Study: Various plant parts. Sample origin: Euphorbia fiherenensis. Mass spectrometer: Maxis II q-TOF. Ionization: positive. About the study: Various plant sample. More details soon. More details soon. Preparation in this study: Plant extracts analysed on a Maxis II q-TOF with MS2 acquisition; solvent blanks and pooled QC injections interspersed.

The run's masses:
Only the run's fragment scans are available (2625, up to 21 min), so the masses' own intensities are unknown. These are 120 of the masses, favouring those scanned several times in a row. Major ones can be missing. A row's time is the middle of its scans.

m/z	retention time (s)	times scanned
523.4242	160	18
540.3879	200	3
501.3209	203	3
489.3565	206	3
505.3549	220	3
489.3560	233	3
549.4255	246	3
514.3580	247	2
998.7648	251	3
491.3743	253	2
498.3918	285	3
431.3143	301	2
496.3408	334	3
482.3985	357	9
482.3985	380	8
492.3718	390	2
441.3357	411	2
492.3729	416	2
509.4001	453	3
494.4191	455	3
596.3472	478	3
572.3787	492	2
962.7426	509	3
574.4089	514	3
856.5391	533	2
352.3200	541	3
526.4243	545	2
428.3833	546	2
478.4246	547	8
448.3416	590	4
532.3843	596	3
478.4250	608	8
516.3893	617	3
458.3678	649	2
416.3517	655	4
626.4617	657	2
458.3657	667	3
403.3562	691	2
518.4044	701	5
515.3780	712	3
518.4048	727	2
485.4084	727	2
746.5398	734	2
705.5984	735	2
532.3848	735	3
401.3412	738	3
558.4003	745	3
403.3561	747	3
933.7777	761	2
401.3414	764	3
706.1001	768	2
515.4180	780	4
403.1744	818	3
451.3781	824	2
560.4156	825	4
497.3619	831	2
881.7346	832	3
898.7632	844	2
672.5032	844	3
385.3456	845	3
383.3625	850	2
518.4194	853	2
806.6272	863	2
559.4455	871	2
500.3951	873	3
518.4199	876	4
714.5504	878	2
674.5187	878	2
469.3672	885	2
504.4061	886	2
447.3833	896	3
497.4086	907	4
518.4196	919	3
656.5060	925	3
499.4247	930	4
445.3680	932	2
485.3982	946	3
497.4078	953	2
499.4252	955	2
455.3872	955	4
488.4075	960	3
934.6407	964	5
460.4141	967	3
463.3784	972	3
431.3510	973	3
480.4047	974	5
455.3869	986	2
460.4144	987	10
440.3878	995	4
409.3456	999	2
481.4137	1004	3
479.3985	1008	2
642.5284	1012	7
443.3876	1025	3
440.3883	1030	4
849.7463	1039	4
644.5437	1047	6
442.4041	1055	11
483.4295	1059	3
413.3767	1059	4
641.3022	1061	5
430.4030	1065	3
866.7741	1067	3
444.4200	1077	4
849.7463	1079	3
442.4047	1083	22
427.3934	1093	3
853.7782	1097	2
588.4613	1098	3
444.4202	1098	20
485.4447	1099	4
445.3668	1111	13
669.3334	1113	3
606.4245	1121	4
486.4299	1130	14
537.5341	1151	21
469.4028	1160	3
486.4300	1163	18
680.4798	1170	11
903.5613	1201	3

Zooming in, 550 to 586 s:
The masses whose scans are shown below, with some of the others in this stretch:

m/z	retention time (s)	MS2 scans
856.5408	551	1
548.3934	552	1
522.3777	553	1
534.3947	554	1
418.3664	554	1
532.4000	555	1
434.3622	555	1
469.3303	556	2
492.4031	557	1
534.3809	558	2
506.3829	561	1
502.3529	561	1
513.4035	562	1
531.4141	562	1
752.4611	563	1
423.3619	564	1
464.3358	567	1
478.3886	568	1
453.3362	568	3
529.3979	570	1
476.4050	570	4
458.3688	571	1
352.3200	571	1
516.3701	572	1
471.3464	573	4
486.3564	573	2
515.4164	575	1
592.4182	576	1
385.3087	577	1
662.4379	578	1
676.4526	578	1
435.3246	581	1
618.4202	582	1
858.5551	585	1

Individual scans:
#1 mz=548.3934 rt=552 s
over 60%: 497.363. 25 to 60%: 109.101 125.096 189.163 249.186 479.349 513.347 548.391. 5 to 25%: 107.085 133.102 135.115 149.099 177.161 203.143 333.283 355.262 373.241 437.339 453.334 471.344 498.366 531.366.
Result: Ion C32H54NO6+, likely [M+NH4]+ of C32H50O6; structure open.

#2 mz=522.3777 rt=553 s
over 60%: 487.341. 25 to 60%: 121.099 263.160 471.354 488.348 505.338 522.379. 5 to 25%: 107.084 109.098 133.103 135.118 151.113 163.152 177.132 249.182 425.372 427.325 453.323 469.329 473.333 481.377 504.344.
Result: Ion formula probably C30H52NO6+. This scan alone may not settle the call.
Annotated peaks: 522.379 = precursor | 487.341 = C30H47O5+ | 469.329 = C30H45O4+ | 453.323 = C26H45O6+ | 249.182 = C16H25O2+ | 151.113 = C10H15O+ | 107.084 = C8H11+

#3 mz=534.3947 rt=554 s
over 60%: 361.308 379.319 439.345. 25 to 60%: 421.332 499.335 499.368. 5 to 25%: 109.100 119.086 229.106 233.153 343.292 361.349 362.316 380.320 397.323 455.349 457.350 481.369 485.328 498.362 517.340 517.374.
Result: Ion formula probably C32H54NO5+. The selected precursor is its M+2 isotope peak.

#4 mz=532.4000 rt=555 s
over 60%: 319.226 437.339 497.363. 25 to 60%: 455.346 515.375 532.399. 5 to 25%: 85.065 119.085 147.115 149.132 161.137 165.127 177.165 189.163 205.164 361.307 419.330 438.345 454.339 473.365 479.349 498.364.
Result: Ion formula probably C32H54NO5+.
Annotated peaks: 532.399 = precursor | 515.375 = C32H51O5+ | 497.363 = C32H49O4+ | 479.349 = C32H47O3+ | 473.365 = C30H49O4+ | 455.346 = C30H47O3+ | 437.339 = C30H45O2+ | 419.330 = C30H43O+ | 361.307 = C24H41O2+ | 319.226 = C20H31O3+ | 165.127 = C11H17O+ | 147.115 = C11H15+ | 119.085 = C9H11+ | 85.065 = C5H9O+

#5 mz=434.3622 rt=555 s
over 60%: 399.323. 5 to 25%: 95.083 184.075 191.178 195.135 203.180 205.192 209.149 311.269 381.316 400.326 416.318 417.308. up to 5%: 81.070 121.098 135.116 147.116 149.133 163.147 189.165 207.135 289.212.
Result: Ion C27H48NO3+, likely [M+NH4]+ of C27H44O3; structure open.
Annotated peaks: 399.323 = C27H43O2+ | 381.316 = C27H41O+ | 205.192 = C15H25+ | 147.116 = C11H15+

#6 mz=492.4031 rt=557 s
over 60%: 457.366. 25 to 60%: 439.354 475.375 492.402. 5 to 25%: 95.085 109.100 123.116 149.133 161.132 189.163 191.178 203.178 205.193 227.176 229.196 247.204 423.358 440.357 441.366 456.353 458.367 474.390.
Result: Ion formula probably C30H54NO4+.
Annotated peaks: 492.402 = precursor | 475.375 = C30H51O4+ | 474.390 = C30H52NO3+ | 457.366 = C30H49O3+ | 439.354 = C30H47O2+ | 247.204 = C17H27O+ | 229.196 = C17H25+ | 227.176 = C17H23+ | 205.193 = C15H25+ | 109.100 = C8H13+ | 95.085 = C7H11+

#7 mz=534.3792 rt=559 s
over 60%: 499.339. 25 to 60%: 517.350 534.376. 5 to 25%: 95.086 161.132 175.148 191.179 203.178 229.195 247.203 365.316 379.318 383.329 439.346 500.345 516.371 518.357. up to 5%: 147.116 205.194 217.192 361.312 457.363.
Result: Ion formula probably C31H52NO6+. This scan alone may not settle the call.
Annotated peaks: 534.376 = precursor | 517.350 = C31H49O6+ | 516.371 = C31H50NO5+ | 499.339 = C31H47O5+ | 457.363 = C30H49O3+ | 383.329 = C27H43O+ | 379.318 = C24H43O3+ | 365.316 = C27H41+ | 361.312 = C24H41O2+ | 247.203 = C17H27O+ | 229.195 = C17H25+ | 175.148 = C13H19+ | 95.086 = C7H11+

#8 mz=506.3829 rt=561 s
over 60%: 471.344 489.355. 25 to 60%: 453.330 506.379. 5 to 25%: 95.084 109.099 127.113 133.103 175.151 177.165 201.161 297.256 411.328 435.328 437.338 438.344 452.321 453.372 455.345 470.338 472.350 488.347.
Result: Ion formula probably C30H52NO5+.
Annotated peaks: 506.379 = precursor | 489.355 = C30H49O5+ | 471.344 = C30H47O4+ | 453.330 = C30H45O3+ | 435.328 = C30H43O2+ | 411.328 = C28H43O2+ | 297.256 = C22H33+ | 201.161 = C15H21+ | 109.099 = C8H13+ | 95.084 = C7H11+

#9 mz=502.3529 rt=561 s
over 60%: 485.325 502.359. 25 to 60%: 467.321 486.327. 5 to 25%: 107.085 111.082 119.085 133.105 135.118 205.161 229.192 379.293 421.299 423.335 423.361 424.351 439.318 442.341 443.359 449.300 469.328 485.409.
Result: Ranked ion formulas (unconfirmed): C27H52NO5S+, score 0.12. Precursor loses NH3 to 485.325.

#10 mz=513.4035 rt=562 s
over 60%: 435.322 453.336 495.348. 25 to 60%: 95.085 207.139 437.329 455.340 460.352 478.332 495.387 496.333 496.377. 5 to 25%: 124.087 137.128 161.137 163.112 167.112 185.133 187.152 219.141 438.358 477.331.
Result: Precursor loses NH3 to 496.377.

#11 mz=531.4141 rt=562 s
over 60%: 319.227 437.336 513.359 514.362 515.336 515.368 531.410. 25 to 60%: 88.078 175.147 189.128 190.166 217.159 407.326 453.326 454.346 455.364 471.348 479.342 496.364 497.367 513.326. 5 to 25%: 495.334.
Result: The ion is C32H55N2O4+. This ion alone may not settle the call.
Annotated peaks: 531.410 = precursor | 497.367 = C31H49N2O3+ | 471.348 = C30H47O4+ | 455.364 = C29H47N2O2+ | 319.227 = C20H31O3+ | 217.159 = C15H21O+ | 189.128 = C13H17O+ | 175.147 = C13H19+

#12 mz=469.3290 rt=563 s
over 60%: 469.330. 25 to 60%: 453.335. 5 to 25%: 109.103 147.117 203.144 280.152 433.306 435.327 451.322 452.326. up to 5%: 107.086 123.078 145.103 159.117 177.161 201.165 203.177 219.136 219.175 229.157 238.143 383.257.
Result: The ion is C30H45O4+.

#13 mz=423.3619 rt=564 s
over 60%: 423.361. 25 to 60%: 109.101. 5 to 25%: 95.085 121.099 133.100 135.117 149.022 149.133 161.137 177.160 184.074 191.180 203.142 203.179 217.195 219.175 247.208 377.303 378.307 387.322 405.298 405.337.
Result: Not annotated.

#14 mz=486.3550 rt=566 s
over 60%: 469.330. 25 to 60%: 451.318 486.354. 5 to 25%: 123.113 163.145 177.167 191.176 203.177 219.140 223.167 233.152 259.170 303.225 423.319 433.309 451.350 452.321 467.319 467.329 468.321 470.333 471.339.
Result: Ion C30H48NO4+, likely [M+NH4]+ of C30H44O4; structure open.
Annotated peaks: 486.354 = precursor | 469.330 = C30H45O4+ | 451.318 = C30H43O3+ | 433.309 = C30H41O2+ | 259.170 = C17H23O2+ | 233.152 = C15H21O2+ | 223.167 = C14H23O2+ | 219.140 = C14H19O2+

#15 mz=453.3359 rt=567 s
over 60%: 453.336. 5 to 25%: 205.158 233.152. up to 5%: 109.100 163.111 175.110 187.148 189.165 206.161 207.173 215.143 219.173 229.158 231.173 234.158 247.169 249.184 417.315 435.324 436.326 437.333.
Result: The ion is C30H45O3+. This scan alone may not settle the call.
Annotated peaks: 453.336 = precursor | 435.324 = C30H43O2+ | 417.315 = C30H41O+ | 249.184 = C16H25O2+ | 247.169 = C16H23O2+ | 233.152 = C15H21O2+ | 231.173 = C16H23O+ | 229.158 = C16H21O+ | 219.173 = C15H23O+ | 215.143 = C15H19O+ | 207.173 = C14H23O+ | 205.158 = C14H21O+ | 187.148 = C14H19+ | 175.110 = C12H15O+ | 163.111 = C11H15O+ | 109.100 = C8H13+

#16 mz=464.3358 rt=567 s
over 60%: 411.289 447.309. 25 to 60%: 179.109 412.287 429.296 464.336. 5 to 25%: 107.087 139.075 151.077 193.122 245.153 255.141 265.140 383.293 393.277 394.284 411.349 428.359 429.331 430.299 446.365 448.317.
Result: Ion formula probably C27H46NO5+.
Annotated peaks: 464.336 = precursor | 447.309 = C27H43O5+ | 429.296 = C27H41O4+ | 412.287 = C26H38NO3+ | 411.289 = C27H39O3+ | 393.277 = C27H37O2+ | 383.293 = C26H39O2+ | 265.140 = C15H21O4+ | 245.153 = C16H21O2+ | 193.122 = C12H17O2+ | 139.075 = C8H11O2+ | 107.087 = C8H11+

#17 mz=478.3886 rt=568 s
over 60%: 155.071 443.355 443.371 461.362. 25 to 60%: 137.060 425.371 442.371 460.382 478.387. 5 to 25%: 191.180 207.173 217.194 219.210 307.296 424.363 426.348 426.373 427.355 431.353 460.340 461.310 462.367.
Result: Ion formula probably C29H52NO4+.
Annotated peaks: 478.387 = precursor | 461.362 = C29H49O4+ | 460.382 = C29H50NO3+ | 443.355 = C29H47O3+ | 442.371 = C29H48NO2+ | 431.353 = C28H47O3+ | 307.296 = C21H39O+ | 219.210 = C16H27+ | 217.194 = C16H25+ | 207.173 = C14H23O+ | 155.071 = C8H11O3+ | 137.060 = C8H9O2+

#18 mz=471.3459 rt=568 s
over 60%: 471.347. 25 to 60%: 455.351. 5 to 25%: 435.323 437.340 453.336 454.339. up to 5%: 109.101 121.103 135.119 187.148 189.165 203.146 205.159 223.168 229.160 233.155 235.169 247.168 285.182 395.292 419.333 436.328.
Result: Ion C30H47O4+, likely [M+H]+ of C30H46O4; structure open.

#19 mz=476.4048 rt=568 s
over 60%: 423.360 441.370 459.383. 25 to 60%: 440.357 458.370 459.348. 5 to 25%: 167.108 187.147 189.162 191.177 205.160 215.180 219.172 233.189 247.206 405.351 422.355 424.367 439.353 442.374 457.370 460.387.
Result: Ion C30H54NO3+, likely [M+NH4]+ of C30H50O3; structure open. This scan alone may not settle the call.
Annotated peaks: 459.383 = C30H51O3+ | 441.370 = C30H49O2+ | 423.360 = C30H47O+ | 405.351 = C30H45+ | 247.206 = C17H27O+ | 233.189 = C16H25O+ | 219.172 = C15H23O+ | 215.180 = C16H23+ | 205.160 = C14H21O+ | 187.147 = C14H19+ | 167.108 = C10H15O2+

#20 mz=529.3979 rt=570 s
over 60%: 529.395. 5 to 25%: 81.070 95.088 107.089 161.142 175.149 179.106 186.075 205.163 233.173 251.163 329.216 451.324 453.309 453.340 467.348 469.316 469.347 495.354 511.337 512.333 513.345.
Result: Ion formula probably C32H53N2O4+. This ion alone may not settle the call.
Annotated peaks: 529.395 = precursor | 495.354 = C31H47N2O3+ | 469.347 = C29H45N2O3+ | 467.348 = C31H47O3+ | 453.340 = C30H45O3+ | 451.324 = C30H43O3+ | 251.163 = C15H23O3+ | 233.173 = C12H25O4+ | 186.075 = C8H12NO4+ | 179.106 = C11H15O2+ | 175.149 = C13H19+ | 81.070 = C6H9+

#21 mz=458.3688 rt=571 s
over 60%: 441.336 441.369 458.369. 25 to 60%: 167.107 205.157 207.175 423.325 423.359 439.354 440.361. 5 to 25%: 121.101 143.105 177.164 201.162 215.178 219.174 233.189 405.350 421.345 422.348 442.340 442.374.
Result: Ion C30H49O3+, likely [M+H]+ of C30H48O3; structure open. The selected precursor is its M+1 isotope peak.

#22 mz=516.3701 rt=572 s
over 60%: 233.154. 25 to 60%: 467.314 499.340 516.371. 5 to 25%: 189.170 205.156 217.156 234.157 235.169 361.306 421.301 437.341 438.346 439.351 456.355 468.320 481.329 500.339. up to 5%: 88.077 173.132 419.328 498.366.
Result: Ion C31H50NO5+, likely [M+NH4]+ of C31H46O5; structure open.
Annotated peaks: 516.371 = precursor | 500.339 = C30H46NO5+ | 499.340 = C31H47O5+ | 481.329 = C31H45O4+ | 467.314 = C30H43O4+ | 439.351 = C30H47O2+ | 437.341 = C30H45O2+ | 419.328 = C30H43O+ | 361.306 = C24H41O2+ | 235.169 = C15H23O2+ | 233.154 = C15H21O2+ | 217.156 = C15H21O+ | 205.156 = C14H21O+ | 173.132 = C13H17+

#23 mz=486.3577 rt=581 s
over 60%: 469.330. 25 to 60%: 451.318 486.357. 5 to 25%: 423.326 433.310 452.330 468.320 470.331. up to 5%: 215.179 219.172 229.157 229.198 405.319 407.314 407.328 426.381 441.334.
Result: Ion C30H48NO4+, likely [M+NH4]+ of C30H44O4; structure open. Likely class: Prenol lipids.
Annotated peaks: 486.357 = precursor | 469.330 = C30H45O4+ | 451.318 = C30H43O3+ | 433.310 = C30H41O2+ | 423.326 = C29H43O2+ | 219.172 = C15H23O+

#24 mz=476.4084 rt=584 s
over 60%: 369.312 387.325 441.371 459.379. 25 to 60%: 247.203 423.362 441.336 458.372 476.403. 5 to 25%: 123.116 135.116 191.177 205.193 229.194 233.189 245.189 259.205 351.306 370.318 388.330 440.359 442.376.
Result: Ion C30H54NO3+, likely [M+NH4]+ of C30H50O3; structure open.
Annotated peaks: 476.403 = precursor | 459.379 = C30H51O3+ | 441.371 = C30H49O2+ | 423.362 = C30H47O+ | 387.325 = C26H43O2+ | 259.205 = C18H27O+ | 247.203 = C17H27O+ | 245.189 = C17H25O+ | 233.189 = C16H25O+ | 229.194 = C17H25+ | 205.193 = C15H25+

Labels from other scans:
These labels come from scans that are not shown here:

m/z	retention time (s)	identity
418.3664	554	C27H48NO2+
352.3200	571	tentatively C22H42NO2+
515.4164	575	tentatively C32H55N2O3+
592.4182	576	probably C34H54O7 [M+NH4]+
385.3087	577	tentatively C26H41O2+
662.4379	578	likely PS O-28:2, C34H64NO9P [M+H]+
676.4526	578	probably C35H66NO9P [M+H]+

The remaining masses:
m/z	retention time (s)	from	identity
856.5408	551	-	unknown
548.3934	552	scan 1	probably C32H50O6 [M+NH4]+
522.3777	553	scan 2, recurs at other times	tentatively C30H52NO6+ (perhaps background, or a peak's tail)
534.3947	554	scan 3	perhaps an isotope peak of C32H54NO5+
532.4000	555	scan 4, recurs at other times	tentatively C32H54NO5+ (perhaps background, or a peak's tail)
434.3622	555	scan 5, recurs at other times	probably C27H44O3 [M+NH4]+ (perhaps background, or a peak's tail)
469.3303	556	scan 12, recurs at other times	probably C30H45O4+ (perhaps background, or a peak's tail)
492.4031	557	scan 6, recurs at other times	tentatively C30H54NO4+ (perhaps background, or a peak's tail)
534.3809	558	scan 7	tentatively C31H52NO6+
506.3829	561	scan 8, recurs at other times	tentatively C30H52NO5+ (perhaps background, or a peak's tail)
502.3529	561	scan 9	unknown
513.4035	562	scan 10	unknown
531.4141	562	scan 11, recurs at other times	probably C32H55N2O4+ (perhaps background, or a peak's tail)
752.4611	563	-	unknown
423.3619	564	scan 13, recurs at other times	unknown (perhaps background, or a peak's tail)
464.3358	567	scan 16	tentatively C27H46NO5+
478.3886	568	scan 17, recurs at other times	tentatively C29H52NO4+ (perhaps background, or a peak's tail)
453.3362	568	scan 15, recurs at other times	probably C30H45O3+ (perhaps background, or a peak's tail)
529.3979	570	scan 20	tentatively C32H53N2O4+
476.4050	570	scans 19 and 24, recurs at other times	probably C30H50O3 [M+NH4]+ (perhaps background, or a peak's tail)
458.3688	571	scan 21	perhaps an isotope peak of C30H49O3+
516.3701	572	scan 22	probably C31H46O5 [M+NH4]+
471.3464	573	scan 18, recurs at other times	probably C30H46O4 [M+H]+ (perhaps background, or a peak's tail)
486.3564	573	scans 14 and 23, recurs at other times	probably C30H44O4 [M+NH4]+ (perhaps background, or a peak's tail)
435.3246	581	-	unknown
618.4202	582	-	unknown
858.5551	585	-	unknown